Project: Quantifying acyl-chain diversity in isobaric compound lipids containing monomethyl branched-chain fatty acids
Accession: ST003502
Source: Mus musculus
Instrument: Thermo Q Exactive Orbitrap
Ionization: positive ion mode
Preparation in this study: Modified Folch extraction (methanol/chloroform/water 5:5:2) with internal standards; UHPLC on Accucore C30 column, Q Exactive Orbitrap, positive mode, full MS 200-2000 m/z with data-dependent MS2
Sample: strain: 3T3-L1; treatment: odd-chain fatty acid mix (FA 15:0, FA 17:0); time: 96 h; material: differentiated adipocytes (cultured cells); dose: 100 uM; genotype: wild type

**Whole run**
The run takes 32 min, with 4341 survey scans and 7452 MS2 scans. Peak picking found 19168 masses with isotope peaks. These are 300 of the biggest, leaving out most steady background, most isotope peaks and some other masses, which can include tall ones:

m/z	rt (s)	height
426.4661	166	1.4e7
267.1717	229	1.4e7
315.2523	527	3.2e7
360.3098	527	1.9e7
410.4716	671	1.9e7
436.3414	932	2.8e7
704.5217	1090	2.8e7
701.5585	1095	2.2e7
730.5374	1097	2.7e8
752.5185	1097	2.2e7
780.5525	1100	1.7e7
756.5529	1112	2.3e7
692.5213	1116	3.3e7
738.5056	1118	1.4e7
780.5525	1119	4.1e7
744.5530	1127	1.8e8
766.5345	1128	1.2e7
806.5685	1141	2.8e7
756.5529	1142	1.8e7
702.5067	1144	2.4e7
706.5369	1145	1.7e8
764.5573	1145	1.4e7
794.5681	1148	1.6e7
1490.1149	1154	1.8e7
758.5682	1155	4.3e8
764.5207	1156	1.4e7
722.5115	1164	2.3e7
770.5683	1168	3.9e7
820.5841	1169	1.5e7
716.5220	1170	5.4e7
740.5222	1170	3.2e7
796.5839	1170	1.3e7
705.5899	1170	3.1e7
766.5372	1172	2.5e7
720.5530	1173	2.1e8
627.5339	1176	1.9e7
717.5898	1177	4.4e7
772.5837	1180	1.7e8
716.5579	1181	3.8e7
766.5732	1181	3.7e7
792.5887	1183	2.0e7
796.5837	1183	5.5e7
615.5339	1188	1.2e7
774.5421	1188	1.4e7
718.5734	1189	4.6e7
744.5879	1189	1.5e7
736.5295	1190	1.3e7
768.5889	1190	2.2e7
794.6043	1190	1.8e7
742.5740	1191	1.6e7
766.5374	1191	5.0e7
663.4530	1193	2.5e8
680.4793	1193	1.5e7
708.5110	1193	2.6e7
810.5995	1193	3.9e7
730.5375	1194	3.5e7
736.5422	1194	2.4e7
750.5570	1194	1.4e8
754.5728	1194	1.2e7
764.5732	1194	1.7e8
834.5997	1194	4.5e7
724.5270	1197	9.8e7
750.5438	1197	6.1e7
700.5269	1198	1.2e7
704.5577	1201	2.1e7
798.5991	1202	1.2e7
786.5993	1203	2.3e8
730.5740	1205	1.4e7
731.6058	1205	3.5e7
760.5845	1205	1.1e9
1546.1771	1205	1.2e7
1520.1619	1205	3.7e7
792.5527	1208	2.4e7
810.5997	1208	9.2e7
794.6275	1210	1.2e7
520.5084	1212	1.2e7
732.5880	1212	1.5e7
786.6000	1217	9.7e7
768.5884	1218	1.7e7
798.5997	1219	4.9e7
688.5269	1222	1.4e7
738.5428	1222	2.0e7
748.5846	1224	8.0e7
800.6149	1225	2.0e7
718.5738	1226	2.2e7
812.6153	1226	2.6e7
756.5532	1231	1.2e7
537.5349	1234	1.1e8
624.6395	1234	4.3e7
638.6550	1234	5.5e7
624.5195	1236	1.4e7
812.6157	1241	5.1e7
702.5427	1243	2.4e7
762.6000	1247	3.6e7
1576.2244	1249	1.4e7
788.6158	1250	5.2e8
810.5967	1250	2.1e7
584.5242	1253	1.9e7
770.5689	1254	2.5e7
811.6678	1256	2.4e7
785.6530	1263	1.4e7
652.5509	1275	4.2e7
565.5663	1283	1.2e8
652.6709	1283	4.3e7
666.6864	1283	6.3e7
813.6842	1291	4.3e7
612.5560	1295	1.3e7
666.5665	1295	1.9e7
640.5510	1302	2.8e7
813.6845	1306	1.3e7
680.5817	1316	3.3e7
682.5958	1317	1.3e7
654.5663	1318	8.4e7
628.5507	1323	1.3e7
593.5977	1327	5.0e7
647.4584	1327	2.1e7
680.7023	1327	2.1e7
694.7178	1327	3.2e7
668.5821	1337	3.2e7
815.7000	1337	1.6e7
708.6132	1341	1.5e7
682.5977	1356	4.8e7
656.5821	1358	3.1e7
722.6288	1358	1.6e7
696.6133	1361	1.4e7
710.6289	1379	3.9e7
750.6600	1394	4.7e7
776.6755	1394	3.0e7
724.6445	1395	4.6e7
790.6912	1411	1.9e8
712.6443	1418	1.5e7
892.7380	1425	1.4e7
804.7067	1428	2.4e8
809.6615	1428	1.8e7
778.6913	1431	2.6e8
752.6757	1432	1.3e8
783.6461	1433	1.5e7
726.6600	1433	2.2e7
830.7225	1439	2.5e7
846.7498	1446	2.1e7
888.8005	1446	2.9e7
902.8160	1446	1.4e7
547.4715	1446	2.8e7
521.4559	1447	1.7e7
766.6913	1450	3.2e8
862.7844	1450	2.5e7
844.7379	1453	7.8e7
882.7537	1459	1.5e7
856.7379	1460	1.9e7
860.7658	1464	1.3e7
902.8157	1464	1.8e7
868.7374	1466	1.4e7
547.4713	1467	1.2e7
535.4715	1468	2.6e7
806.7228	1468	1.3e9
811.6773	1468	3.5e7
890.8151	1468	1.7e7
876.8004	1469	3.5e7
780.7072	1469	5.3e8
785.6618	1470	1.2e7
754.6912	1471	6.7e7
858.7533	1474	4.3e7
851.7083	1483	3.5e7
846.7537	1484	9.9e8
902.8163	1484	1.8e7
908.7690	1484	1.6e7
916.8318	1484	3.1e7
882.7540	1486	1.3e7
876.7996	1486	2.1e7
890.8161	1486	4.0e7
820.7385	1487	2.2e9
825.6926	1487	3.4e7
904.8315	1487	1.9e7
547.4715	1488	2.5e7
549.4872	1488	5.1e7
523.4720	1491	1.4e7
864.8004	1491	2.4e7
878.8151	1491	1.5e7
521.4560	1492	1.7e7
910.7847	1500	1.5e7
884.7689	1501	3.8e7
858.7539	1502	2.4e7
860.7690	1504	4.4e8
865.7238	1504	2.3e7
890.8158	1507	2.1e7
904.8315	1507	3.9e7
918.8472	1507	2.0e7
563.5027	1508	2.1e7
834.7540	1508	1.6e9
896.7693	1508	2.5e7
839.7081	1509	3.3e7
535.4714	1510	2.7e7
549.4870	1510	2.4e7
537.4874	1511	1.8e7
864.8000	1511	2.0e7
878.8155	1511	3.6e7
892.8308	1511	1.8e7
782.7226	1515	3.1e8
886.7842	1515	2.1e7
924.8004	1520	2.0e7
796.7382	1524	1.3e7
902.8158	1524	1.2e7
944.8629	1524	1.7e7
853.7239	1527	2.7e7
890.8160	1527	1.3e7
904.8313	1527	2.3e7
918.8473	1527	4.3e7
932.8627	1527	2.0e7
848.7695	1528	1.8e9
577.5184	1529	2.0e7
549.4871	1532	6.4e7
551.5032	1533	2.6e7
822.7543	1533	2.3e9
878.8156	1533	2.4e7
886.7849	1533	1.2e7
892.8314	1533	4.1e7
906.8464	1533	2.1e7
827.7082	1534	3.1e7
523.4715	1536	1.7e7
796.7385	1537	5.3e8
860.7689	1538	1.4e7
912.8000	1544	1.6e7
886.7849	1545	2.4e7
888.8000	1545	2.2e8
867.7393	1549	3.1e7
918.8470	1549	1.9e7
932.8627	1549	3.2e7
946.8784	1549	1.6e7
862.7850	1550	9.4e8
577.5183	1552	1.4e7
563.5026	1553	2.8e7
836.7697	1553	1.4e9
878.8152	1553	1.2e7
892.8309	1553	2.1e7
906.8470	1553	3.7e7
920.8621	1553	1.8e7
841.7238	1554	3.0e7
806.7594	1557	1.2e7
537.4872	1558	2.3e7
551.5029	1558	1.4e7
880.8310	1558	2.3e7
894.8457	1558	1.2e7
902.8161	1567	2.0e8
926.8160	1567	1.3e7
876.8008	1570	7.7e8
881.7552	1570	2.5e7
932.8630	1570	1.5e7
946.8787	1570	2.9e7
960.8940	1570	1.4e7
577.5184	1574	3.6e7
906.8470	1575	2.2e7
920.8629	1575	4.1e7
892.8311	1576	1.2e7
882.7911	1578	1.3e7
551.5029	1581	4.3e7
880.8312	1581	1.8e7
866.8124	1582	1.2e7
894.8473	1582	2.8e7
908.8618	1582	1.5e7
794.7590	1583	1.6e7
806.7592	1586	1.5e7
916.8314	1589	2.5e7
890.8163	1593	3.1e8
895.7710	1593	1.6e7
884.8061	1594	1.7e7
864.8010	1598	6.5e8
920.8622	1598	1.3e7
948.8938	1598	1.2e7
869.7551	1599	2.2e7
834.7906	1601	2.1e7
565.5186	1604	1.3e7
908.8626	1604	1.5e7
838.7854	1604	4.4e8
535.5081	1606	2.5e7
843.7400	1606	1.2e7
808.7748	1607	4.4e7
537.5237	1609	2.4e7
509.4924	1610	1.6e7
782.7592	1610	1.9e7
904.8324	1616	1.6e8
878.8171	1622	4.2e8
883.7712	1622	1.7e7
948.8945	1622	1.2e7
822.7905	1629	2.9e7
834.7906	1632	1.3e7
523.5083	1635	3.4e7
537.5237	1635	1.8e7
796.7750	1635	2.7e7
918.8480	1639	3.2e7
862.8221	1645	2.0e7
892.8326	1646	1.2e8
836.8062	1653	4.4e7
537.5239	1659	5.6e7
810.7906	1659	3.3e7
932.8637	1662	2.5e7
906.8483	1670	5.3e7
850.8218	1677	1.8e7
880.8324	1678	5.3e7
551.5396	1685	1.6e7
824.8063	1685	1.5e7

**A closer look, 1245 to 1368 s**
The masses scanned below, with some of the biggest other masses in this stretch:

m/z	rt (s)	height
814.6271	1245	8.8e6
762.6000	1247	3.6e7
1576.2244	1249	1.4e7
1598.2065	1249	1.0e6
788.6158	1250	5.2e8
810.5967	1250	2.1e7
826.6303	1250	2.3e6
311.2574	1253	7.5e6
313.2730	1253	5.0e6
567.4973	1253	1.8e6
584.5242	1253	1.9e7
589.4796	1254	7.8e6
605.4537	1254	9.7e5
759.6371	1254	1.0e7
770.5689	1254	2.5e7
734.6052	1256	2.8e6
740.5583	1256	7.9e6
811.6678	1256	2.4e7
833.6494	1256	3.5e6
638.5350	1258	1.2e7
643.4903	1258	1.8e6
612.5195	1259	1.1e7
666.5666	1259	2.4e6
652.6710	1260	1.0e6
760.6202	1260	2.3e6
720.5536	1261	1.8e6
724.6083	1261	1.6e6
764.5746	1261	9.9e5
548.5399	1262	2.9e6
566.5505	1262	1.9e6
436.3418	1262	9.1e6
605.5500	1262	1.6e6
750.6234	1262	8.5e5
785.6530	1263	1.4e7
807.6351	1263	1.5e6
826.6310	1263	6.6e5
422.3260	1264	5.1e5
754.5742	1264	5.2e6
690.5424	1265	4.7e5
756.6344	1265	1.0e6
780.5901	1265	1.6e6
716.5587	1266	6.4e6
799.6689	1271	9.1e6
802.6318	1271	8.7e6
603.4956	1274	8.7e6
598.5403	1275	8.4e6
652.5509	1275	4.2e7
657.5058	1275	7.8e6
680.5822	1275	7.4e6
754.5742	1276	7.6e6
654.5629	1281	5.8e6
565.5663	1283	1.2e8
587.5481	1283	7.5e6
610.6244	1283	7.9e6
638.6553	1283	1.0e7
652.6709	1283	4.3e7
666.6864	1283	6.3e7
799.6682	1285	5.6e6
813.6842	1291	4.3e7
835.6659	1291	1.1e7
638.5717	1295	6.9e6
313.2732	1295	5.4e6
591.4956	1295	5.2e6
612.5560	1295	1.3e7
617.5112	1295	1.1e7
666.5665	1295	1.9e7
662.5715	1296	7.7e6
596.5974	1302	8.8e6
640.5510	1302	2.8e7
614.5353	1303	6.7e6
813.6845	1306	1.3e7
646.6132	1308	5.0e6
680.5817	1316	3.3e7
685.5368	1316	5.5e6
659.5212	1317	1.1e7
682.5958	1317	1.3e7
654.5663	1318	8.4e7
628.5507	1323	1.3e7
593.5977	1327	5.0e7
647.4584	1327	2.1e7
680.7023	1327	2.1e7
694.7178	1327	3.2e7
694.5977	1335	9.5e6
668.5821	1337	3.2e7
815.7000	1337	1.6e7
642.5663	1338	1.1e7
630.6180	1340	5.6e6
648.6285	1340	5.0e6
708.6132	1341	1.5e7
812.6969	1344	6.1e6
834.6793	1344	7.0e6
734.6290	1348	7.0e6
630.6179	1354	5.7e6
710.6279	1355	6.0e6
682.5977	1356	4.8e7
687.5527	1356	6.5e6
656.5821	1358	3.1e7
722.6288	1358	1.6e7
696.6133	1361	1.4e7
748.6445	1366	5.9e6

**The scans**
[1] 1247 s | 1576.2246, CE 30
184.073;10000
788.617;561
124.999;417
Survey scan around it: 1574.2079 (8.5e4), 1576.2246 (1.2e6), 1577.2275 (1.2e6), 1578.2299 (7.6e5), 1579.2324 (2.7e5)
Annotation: Likely the lipid PC 36:1 (C44H86NO8P, [2M+H]+). Another ion of the same compound would help confirm this.

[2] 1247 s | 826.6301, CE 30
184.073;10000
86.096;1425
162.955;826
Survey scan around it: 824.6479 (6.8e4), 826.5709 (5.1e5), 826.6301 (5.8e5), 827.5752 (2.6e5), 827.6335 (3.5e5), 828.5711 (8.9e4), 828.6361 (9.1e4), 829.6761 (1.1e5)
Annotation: Fragment formulas: 184.073 C5H15NO4P+, 86.096 C5H12N+. Tentative composition C47H89NO8P+. Class: Glycerophospholipids.

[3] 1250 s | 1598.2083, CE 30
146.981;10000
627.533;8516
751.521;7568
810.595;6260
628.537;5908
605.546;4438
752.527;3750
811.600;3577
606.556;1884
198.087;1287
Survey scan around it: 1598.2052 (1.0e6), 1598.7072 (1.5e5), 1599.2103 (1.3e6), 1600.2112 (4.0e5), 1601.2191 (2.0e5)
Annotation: Comes out with scan 1, and the two masses fit one molecule, C44H86NO8P, as [2M+H]+ there and [2M+Na]+ here. So this ion is probably C88H172N2NaO16P2+.

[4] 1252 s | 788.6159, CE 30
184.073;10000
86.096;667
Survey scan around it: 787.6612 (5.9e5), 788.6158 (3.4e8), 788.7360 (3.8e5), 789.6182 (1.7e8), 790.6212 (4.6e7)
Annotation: Elutes with scan 1, and together they fit one molecule, C44H86NO8P, as [2M+H]+ there and [M+H]+ here. Fragment formulas: 184.073 C5H15NO4P+, 86.096 C5H12N+. Lipid PC 36:1 (C44H86NO8P, [M+H]+); chains and positions are not fixed.

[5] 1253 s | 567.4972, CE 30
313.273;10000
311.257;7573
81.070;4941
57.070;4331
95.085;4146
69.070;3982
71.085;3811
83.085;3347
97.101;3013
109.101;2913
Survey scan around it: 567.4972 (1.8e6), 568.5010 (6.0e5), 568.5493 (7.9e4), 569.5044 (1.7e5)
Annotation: Assigned product ions: 313.273 C19H37O3+, 311.257 C19H35O3+, 81.070 C6H9+. C35H67O5+; most likely C35H66O5 as [M+H]+. No structure assigned. Class: Glycerolipids.

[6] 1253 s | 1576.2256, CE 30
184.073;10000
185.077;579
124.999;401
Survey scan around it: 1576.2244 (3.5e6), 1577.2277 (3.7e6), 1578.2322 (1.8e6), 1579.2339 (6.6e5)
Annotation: Lipid PC 36:1 (C44H86NO8P, [2M+H]+); chains and positions are not fixed. Another ion of the same compound would help confirm this.

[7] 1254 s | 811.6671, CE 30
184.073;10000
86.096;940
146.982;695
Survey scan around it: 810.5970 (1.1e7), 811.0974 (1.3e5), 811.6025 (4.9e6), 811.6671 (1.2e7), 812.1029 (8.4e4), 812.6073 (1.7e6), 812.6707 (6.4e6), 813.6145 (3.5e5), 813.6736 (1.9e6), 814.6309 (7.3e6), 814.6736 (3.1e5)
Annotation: Fragments: 184.073 C5H15NO4P+, 86.096 C5H12N+. Likely the lipid SM 42:3;O2 (C47H91N2O6P, [M+H]+).

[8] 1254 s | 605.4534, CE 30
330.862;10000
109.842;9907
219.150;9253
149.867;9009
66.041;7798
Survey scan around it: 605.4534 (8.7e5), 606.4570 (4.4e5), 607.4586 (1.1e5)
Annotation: Appears at about the same time as scan 5, and together they fit one molecule, C35H66O5, as [M+H]+ there and [M+K]+ here. That would make the ion C35H66KO5+.

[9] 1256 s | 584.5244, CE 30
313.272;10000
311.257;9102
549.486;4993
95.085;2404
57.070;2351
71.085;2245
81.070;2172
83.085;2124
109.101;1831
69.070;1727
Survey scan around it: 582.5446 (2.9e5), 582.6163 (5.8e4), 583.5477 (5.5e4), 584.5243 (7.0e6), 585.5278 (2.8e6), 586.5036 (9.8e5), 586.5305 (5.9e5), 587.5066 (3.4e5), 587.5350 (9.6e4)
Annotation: Elutes with scan 5, and the two masses fit one molecule, C35H66O5, as [M+H]+ there and [M+NH4]+ here. Fragment formulas: 549.486 C35H65O4+, 313.272 C19H37O3+, 311.257 C19H35O3+, 95.085 C7H11+, 71.085 C5H11+, 57.070 C4H9+. The fragments point to diacylglycerol: DG 16:0_16:1, C35H66O5, [M+NH4]+.

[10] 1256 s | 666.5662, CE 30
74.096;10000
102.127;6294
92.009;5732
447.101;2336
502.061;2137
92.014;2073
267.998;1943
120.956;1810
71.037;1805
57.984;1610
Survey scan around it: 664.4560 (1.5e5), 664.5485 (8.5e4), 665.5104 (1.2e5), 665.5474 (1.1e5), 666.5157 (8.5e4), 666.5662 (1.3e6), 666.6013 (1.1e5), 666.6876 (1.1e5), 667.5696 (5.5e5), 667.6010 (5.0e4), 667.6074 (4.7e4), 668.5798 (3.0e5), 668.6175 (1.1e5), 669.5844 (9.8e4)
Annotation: Low-mass fragments fit 102.127 C6H16N+, 74.096 C4H12N+. Formula: undetermined. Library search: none.

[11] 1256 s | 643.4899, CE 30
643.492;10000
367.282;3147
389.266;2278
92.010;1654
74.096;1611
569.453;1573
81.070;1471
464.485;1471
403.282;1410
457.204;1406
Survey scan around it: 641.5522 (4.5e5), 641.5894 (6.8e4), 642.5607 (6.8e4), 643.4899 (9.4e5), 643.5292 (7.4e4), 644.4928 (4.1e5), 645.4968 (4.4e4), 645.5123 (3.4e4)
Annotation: Tentative composition C38H68NaO6+. This scan alone may not settle the call.

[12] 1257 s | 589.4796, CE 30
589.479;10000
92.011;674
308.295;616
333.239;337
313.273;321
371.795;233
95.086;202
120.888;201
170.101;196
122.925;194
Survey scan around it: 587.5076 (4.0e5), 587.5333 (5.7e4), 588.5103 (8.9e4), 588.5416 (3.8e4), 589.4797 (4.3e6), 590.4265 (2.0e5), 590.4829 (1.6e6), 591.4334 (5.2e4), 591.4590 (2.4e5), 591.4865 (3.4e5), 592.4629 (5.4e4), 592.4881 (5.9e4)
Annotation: Elutes with scan 9, and the two masses fit one molecule, C35H66O5, as [M+NH4]+ there and [M+Na]+ here. The ion is then C35H66NaO5+.

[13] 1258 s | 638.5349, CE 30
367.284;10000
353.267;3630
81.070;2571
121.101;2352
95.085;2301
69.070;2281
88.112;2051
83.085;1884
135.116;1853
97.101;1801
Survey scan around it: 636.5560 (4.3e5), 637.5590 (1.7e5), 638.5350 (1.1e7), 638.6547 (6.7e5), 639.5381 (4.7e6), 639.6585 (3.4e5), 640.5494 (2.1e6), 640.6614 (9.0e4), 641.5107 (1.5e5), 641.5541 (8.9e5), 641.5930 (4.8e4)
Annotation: Fragments: 367.284 C22H39O4+, 353.267 C21H37O4+. Ion formula C38H72NO6+; adduct and structure open. Class: Glycerolipids.

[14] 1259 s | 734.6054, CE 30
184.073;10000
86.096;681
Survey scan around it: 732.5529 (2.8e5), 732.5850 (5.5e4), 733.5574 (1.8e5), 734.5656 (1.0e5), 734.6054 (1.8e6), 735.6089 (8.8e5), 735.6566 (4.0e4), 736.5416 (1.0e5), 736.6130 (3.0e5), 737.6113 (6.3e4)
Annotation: Fragments: 184.073 C5H15NO4P+, 86.096 C5H12N+. Lipid: PC O-33:0 (C41H84NO7P, [M+H]+).

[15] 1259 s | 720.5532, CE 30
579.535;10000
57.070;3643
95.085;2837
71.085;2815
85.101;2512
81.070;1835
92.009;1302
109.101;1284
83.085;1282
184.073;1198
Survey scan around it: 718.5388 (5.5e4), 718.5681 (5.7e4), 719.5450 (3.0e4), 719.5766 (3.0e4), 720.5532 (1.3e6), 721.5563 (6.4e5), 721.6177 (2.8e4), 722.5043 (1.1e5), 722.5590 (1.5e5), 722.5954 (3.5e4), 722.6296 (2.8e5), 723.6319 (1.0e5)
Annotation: Assigned ions: 579.535 C37H71O4+, 57.070 C4H9+. Ion formula C39H79NO8P+; adduct and structure open. Class: Glycerophospholipids.

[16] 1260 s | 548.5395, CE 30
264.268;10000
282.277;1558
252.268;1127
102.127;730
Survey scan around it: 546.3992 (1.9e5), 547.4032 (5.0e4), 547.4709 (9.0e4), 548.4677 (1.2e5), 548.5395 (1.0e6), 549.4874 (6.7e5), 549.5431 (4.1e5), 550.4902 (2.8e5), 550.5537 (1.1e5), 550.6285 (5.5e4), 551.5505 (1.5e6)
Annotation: Fragment formulas: 264.268 C18H34N+, 252.268 C17H34N+, 102.127 C6H16N+. The fragments point to ceramide: Cer 18:1;O2/18:0, C36H71NO3, [M+H-H2O]+. Double-bond positions are not determined.

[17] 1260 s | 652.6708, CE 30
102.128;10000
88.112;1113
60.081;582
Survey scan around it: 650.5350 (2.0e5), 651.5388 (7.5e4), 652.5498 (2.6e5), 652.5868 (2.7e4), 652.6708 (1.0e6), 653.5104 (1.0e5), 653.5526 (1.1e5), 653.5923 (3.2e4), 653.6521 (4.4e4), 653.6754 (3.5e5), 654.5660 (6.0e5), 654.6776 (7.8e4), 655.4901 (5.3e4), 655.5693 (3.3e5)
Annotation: Tentative formulas, best first: C41H86N3O2+, score 0.55. If C41H86N3O2+: assigned product ions: 102.128 C6H16N+, 88.112 C5H14N+. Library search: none.

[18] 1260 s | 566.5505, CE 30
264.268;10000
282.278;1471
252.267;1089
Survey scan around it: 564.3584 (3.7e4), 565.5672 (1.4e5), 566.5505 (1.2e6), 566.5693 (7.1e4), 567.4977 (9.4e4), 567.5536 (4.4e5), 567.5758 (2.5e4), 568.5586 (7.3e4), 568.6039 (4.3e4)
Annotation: Assigned product ions: 282.278 C18H36NO+, 264.268 C18H34N+, 252.267 C17H34N+. ceramide; Cer 18:1;O2/18:0; C36H71NO3; [M+H]+.

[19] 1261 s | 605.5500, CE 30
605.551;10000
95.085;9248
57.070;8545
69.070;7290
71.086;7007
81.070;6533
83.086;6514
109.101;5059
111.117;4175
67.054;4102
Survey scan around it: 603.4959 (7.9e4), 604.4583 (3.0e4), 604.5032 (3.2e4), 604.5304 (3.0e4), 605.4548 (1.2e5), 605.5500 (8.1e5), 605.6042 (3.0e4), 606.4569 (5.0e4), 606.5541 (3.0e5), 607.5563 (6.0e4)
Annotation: Fragment formulas: 95.085 C7H11+, 57.070 C4H9+. Ion formula C39H73O4+; adduct and structure open. Class: Glycerolipids.

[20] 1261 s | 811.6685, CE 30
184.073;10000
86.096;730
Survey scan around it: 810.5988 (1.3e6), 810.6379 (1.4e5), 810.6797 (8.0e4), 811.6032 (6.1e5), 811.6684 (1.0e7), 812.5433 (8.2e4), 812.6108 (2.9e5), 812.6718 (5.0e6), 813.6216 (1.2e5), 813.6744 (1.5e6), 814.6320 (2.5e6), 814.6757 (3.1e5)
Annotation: Fragment formulas: 184.073 C5H15NO4P+, 86.096 C5H12N+. Likely the lipid SM 42:3;O2 (C47H91N2O6P, [M+H]+).

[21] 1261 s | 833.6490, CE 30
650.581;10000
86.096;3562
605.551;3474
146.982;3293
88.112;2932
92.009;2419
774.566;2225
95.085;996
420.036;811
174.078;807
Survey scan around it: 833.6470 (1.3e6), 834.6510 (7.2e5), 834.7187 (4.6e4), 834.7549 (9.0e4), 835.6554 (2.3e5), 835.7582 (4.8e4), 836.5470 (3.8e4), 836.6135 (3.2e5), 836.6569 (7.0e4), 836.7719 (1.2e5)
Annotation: Appears at about the same time as scan 7, and the two masses fit one molecule, C47H91N2O6P, as [M+H]+ there and [M+Na]+ here. So this ion is probably C47H91N2NaO6P+.

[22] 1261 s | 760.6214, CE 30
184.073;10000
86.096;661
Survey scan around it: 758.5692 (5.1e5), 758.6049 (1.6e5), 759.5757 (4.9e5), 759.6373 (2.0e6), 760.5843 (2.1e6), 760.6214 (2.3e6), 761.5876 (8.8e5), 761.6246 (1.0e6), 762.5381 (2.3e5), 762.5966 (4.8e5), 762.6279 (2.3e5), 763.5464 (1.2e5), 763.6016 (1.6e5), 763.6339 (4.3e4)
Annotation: ether phosphatidylcholine; PC O-35:1; C43H86NO7P; [M+H]+.

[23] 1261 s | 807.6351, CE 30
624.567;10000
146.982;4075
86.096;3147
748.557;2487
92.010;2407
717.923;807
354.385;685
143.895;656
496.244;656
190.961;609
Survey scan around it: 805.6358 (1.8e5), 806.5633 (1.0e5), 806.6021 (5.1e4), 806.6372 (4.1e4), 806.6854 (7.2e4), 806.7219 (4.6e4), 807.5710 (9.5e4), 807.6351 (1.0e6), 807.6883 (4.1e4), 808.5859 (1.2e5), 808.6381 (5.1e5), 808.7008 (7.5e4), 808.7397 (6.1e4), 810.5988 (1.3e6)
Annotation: Assigned product ions: 748.557 C42H80NNaO6P+, 624.567 C40H75NNaO2+, 146.982 C2H5NaO4P+, 86.096 C5H12N+. Lipid SM 40:2;O2 (C45H89N2O6P, [M+Na]+); chains and positions are not fixed.

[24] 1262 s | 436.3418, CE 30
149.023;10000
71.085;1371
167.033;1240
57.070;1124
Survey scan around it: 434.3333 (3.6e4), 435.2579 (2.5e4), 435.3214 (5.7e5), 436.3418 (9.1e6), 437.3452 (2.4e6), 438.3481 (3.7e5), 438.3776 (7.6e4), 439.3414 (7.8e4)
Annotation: Assigned ions: 167.033 C8H7O4+, 149.023 C8H5O3+, 71.085 C5H11+, 57.070 C4H9+. C26H46NO4+; most likely C26H42O4 as [M+NH4]+. No structure assigned. Class: Benzene and substituted derivatives.
Chance of each structure for C26H42O4 [M+NH4]+:
  Dinonyl phthalate, CCCCCCCCCOC(=O)c1ccccc1C(=O)OCCCCCCCCC (0.11)
  Octyl decyl phthalate, CCCCCCCCCCOC(=O)c1ccccc1C(=O)OCCCCCCCC (0.05)
  1-O-heptyl 2-O-undecyl benzene-1,2-dicarboxylate, CCCCCCCCCCCOC(=O)c1ccccc1C(=O)OCCCCCCC (0.04)
  bis(2-ethylheptyl) benzene-1,2-dicarboxylate, CCCCCC(CC)COC(=O)c1ccccc1C(=O)OCC(CC)CCCCC (0.03)
  something else (0.77)

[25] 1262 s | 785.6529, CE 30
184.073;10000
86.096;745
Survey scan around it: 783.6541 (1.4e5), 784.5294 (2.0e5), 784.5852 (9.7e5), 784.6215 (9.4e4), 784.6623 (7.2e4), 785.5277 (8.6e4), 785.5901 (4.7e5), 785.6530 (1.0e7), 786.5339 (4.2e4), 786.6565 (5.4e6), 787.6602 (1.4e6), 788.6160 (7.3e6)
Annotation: Appears at about the same time as scan 23, and the two masses fit one molecule, C45H89N2O6P, as [M+Na]+ there and [M+H]+ here. Peaks explained: 184.073 C5H15NO4P+, 86.096 C5H12N+. Level 3: SM 40:2;O2 | C45H89N2O6P | [M+H]+. Only the total of carbons and double bonds is known.

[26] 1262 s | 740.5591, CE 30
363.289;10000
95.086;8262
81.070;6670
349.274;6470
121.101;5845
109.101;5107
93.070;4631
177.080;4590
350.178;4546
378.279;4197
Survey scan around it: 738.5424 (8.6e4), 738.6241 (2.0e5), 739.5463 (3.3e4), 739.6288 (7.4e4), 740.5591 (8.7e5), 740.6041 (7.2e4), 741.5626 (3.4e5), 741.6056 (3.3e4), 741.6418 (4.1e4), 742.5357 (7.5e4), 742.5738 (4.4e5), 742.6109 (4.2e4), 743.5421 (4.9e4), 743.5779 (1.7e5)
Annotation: Assigned ions: 363.289 C23H39O3+, 349.274 C22H37O3+, 121.101 C9H13+, 109.101 C8H13+, 95.086 C7H11+, 81.070 C6H9+. Tentative composition C42H79NO7P+.

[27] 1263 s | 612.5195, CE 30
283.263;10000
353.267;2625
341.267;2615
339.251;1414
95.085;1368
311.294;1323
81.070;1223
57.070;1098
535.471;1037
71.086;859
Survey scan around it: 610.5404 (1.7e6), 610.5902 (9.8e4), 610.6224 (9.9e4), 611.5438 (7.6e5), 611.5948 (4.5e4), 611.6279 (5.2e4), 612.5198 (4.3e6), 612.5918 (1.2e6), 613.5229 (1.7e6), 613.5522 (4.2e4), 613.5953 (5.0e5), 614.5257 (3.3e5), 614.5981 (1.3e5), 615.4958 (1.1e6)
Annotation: Fragments: 353.267 C21H37O4+, 341.267 C20H37O4+, 339.251 C20H35O4+, 283.263 C18H35O2+. Tentative composition C36H70NO6+.

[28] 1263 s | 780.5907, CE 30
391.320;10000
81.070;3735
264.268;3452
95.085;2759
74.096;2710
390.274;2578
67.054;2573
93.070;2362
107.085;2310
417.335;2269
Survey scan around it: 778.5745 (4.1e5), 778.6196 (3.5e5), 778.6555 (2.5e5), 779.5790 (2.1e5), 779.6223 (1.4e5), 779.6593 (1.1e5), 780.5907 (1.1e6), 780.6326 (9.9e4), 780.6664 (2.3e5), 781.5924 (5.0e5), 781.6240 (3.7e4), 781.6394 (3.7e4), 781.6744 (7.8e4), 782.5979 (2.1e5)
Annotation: Fragments: 391.320 C25H43O3+, 264.268 C18H34N+, 81.070 C6H9+. Ion formula C45H83NO7P+; adduct and structure open. Class: Glycerophospholipids.

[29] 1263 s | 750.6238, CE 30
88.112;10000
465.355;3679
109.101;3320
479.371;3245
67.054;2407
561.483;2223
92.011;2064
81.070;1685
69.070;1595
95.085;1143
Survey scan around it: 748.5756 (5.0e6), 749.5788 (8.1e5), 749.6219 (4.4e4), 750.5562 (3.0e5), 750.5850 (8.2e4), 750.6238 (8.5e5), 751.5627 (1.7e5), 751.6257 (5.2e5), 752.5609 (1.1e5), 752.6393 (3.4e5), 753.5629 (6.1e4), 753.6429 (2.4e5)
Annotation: Fragments: 479.371 C29H51O5+, 465.355 C28H49O5+, 109.101 C8H13+, 81.070 C6H9+, 69.070 C5H9+, 67.054 C5H7+. Tentative composition C45H84NO7+.

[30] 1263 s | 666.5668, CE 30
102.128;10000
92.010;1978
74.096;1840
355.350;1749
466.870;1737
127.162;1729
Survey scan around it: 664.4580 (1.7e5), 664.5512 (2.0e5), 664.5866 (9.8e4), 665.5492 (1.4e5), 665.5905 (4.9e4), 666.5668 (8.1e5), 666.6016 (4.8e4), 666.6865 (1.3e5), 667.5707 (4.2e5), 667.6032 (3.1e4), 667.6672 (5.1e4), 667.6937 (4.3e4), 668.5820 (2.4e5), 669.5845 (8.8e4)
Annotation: Low-mass fragments fit 102.128 C6H16N+, 74.096 C4H12N+. Tentative formulas, best first: C40H76NO6+, score 0.55. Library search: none.

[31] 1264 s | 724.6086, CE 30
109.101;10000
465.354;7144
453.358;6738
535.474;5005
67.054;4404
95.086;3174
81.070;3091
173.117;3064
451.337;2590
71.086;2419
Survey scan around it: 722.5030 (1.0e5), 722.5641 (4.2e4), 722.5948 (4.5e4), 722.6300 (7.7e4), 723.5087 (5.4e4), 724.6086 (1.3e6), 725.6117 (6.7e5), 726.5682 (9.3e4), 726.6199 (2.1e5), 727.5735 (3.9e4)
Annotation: Assigned product ions: 453.358 C27H49O5+, 109.101 C8H13+. Tentative composition C43H82NO7+.

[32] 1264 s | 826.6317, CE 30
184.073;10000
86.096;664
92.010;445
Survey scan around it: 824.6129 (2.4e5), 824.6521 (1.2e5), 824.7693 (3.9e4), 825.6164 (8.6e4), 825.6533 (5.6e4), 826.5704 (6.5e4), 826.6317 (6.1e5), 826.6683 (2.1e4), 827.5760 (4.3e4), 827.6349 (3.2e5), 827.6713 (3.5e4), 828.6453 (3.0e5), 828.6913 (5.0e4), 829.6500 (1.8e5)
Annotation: Tentative composition C47H89NO8P+. Class: Glycerophospholipids.

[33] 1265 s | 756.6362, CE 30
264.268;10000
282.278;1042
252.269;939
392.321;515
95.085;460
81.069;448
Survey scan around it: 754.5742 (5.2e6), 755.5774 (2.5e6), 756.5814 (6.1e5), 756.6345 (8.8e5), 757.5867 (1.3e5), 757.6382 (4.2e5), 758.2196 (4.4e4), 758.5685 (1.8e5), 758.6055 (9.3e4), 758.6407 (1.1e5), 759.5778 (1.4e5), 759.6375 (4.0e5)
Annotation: Assigned product ions: 282.278 C18H36NO+, 264.268 C18H34N+, 95.085 C7H11+, 81.069 C6H9+. Level 3: HexCer 18:1;O2/20:0 | C44H85NO8 | [M+H]+. Double-bond positions are not determined.

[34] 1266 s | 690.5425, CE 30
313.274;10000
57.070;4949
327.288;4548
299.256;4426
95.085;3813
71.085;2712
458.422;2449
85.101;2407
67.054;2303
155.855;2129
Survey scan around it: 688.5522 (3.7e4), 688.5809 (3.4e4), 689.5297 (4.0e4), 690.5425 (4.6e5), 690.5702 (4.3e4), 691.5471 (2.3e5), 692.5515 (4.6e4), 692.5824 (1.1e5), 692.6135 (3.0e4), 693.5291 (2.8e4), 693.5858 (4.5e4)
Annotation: Tentative composition C38H77NO7P+.

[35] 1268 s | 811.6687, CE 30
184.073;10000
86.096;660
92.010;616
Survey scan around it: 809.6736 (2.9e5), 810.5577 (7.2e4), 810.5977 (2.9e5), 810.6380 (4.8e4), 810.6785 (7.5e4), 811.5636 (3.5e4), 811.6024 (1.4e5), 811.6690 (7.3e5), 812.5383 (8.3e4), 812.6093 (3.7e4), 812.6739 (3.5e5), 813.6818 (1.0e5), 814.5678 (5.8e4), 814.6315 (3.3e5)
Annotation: Fragments: 184.073 C5H15NO4P+, 86.096 C5H12N+. Likely the lipid SM 42:3;O2 (C47H91N2O6P, [M+H]+).

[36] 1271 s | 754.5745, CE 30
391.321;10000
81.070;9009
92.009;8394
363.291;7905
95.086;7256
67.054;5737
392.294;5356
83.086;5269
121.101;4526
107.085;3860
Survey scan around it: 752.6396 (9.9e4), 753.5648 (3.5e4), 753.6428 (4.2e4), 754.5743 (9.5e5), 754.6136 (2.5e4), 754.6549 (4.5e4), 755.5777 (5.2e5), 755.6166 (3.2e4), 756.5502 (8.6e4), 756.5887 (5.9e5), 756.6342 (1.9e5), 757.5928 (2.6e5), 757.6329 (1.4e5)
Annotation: Peaks explained: 391.321 C25H43O3+, 81.070 C6H9+. Lipid PE 38:2 (C43H82NO8P, [M+H-H2O]+); chains and positions are not fixed.

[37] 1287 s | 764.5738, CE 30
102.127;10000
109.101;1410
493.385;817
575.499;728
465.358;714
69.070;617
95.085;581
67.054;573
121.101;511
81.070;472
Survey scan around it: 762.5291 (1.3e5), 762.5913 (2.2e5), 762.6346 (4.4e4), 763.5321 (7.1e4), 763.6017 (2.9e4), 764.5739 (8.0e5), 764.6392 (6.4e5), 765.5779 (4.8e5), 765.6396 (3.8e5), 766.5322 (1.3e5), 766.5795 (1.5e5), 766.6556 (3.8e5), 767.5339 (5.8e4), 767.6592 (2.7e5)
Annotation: Low-mass fragments fit 109.101 C8H13+, 102.127 C6H16N+, 95.085 C7H11+, 69.070 C5H9+, 67.054 C5H7+. Formula: undetermined. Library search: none.

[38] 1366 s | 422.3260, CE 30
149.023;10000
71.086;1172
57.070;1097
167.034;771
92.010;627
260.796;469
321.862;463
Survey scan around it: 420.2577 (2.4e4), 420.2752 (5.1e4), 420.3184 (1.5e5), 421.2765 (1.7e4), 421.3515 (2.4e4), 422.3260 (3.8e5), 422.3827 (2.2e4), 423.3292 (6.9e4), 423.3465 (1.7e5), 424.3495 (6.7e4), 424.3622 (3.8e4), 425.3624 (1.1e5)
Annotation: Peaks explained: 167.034 C8H7O4+, 149.023 C8H5O3+, 71.086 C5H11+, 57.070 C4H9+. C25H44NO4+; most likely C25H40O4 as [M+NH4]+. No structure assigned. Class: Benzene and substituted derivatives.

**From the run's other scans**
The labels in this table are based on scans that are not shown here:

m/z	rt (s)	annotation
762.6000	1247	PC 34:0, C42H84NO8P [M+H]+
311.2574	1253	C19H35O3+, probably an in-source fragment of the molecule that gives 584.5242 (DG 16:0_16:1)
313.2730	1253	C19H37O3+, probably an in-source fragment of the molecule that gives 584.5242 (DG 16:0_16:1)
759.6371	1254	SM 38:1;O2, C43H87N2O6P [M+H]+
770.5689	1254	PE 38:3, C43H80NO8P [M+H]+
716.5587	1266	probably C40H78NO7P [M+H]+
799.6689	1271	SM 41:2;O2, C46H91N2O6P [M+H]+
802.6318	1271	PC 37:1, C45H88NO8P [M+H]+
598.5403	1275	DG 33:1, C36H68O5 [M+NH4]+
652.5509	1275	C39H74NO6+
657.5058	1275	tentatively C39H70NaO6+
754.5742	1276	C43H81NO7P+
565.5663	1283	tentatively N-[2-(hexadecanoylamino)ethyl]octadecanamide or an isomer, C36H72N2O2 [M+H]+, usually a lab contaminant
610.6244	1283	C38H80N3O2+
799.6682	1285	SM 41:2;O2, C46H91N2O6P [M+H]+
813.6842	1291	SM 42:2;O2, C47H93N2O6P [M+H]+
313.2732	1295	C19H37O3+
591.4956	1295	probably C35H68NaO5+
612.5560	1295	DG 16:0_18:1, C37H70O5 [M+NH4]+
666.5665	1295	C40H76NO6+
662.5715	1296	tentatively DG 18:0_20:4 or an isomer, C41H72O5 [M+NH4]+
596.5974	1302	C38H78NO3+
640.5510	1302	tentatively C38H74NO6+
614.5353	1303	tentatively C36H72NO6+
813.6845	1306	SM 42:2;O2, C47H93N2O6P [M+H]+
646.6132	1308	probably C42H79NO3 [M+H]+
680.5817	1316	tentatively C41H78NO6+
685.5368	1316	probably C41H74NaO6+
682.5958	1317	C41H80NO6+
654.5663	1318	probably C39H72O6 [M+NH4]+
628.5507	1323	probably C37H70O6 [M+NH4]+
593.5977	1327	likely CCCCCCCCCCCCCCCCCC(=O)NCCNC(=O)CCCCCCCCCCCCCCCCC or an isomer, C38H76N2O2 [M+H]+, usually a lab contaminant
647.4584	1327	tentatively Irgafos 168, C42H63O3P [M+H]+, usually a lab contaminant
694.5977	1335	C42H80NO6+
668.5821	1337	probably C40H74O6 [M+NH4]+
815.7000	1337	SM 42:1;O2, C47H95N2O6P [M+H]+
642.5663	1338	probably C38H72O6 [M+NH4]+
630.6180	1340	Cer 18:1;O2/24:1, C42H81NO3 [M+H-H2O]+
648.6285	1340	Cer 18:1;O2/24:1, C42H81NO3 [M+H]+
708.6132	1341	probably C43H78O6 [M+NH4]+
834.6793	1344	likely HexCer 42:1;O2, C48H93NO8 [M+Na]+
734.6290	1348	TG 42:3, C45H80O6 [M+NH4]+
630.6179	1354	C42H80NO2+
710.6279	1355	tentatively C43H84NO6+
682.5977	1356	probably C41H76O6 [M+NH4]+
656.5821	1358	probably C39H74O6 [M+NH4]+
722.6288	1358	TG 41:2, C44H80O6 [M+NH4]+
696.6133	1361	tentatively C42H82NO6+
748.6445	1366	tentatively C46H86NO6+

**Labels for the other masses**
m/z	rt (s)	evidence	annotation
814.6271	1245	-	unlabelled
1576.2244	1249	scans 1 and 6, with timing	probably [2M+H]+ of the molecule that gives 788.6158 (PC 36:1)
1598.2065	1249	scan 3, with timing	probably [2M+Na]+ of the molecule that gives 788.6158 (PC 36:1)
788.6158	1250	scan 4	PC 36:1, C44H86NO8P [M+H]+
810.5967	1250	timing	probably [M+Na]+ of the molecule that gives 788.6158 (PC 36:1)
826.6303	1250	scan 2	tentatively C47H89NO8P+
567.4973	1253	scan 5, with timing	probably [M+H]+ of the molecule that gives 584.5242 (DG 16:0_16:1)
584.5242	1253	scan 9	DG 16:0_16:1, C35H66O5 [M+NH4]+
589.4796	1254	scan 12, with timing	probably [M+Na]+ of the molecule that gives 584.5242 (DG 16:0_16:1)
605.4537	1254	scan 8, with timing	probably [M+K]+ of the molecule that gives 584.5242 (DG 16:0_16:1)
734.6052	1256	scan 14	PC O-33:0, C41H84NO7P [M+H]+
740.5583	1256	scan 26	tentatively C42H79NO7P+
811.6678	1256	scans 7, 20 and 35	likely SM 42:3;O2, C47H91N2O6P [M+H]+
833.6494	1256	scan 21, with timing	probably [M+Na]+ of the molecule that gives 811.6678 (likely SM 42:3;O2)
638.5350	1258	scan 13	C38H72NO6+
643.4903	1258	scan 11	tentatively C38H68NaO6+
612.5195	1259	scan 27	tentatively C36H70NO6+
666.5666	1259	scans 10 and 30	unlabelled
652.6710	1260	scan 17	unlabelled
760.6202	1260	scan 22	PC O-35:1, C43H86NO7P [M+H]+
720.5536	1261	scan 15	C39H79NO8P+
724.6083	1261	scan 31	tentatively C43H82NO7+
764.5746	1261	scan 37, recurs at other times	unlabelled (perhaps background, or a peak's tail)
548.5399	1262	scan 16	Cer 18:1;O2/18:0, C36H71NO3 [M+H-H2O]+
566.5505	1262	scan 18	Cer 18:1;O2/18:0, C36H71NO3 [M+H]+
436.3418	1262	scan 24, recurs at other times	probably C26H42O4 [M+NH4]+ (perhaps background, or a peak's tail)
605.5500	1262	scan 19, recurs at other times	C39H73O4+ (perhaps background, or a peak's tail)
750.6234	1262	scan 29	tentatively C45H84NO7+
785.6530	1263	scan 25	SM 40:2;O2, C45H89N2O6P [M+H]+
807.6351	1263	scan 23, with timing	probably [M+Na]+ of the molecule that gives 785.6530 (SM 40:2;O2)
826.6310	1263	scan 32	tentatively C47H89NO8P+
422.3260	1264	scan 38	probably C25H40O4 [M+NH4]+
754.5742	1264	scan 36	PE 38:2, C43H82NO8P [M+H-H2O]+
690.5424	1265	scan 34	tentatively C38H77NO7P+
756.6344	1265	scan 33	HexCer 18:1;O2/20:0, C44H85NO8 [M+H]+
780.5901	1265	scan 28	C45H83NO7P+
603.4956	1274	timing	probably [M+Na]+ of the molecule that gives 598.5403 (DG 33:1)
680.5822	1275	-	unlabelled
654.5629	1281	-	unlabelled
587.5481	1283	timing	probably [M+Na]+ of the molecule that gives 565.5663 (tentatively N-[2-(hexadecanoylamino)ethyl]octadecanamide or an isomer), usually a lab contaminant
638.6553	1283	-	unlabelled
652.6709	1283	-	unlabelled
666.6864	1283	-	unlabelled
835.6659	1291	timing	probably [M+Na]+ of the molecule that gives 813.6842 (SM 42:2;O2)
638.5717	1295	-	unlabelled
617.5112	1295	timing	probably [M+Na]+ of the molecule that gives 612.5560 (DG 16:0_18:1)
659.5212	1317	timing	probably [M+Na]+ of the molecule that gives 654.5663 (C39H72O6)
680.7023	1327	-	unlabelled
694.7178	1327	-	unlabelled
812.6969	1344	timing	probably [M+H]+ of the molecule that gives 834.6793 (likely HexCer 42:1;O2)
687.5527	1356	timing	probably [M+Na]+ of the molecule that gives 682.5977 (C41H76O6)

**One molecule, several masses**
- At 1250 s, 4 masses probably come from one molecule, PC 36:1 (C44H86NO8P): 788.6158 [M+H]+, 810.5967 [M+Na]+, 1576.2244 [2M+H]+ and 1598.2065 [2M+Na]+.
- At 1253 s, 6 masses probably come from one molecule, DG 16:0_16:1 (C35H66O5): 584.5242 [M+NH4]+, 567.4973 [M+H]+, 589.4796 [M+Na]+, 605.4537 [M+K]+, 311.2574 fragment and 313.2730 fragment.
- At 1256 s, 2 masses probably come from one molecule, likely SM 42:3;O2 (C47H91N2O6P): 811.6678 [M+H]+ and 833.6494 [M+Na]+.
- At 1263 s, 2 masses probably come from one molecule, SM 40:2;O2 (C45H89N2O6P): 785.6530 [M+H]+ and 807.6351 [M+Na]+.
- At 1275 s, 2 masses probably come from one molecule, DG 33:1 (C36H68O5): 598.5403 [M+NH4]+ and 603.4956 [M+Na]+.
- At 1283 s, 2 masses probably come from one molecule, tentatively N-[2-(hexadecanoylamino)ethyl]octadecanamide or an isomer (C36H72N2O2), usually a lab contaminant: 565.5663 [M+H]+ and 587.5481 [M+Na]+.
- At 1291 s, 2 masses probably come from one molecule, SM 42:2;O2 (C47H93N2O6P): 813.6842 [M+H]+ and 835.6659 [M+Na]+.
- At 1295 s, 2 masses probably come from one molecule, DG 16:0_18:1 (C37H70O5): 612.5560 [M+NH4]+ and 617.5112 [M+Na]+.
- At 1318 s, 2 masses probably come from one molecule, C39H72O6: 654.5663 [M+NH4]+ and 659.5212 [M+Na]+.
- At 1344 s, 2 masses probably come from one molecule, likely HexCer 42:1;O2 (C48H93NO8): 834.6793 [M+Na]+ and 812.6969 [M+H]+.
- At 1356 s, 2 masses probably come from one molecule, C41H76O6: 682.5977 [M+NH4]+ and 687.5527 [M+Na]+.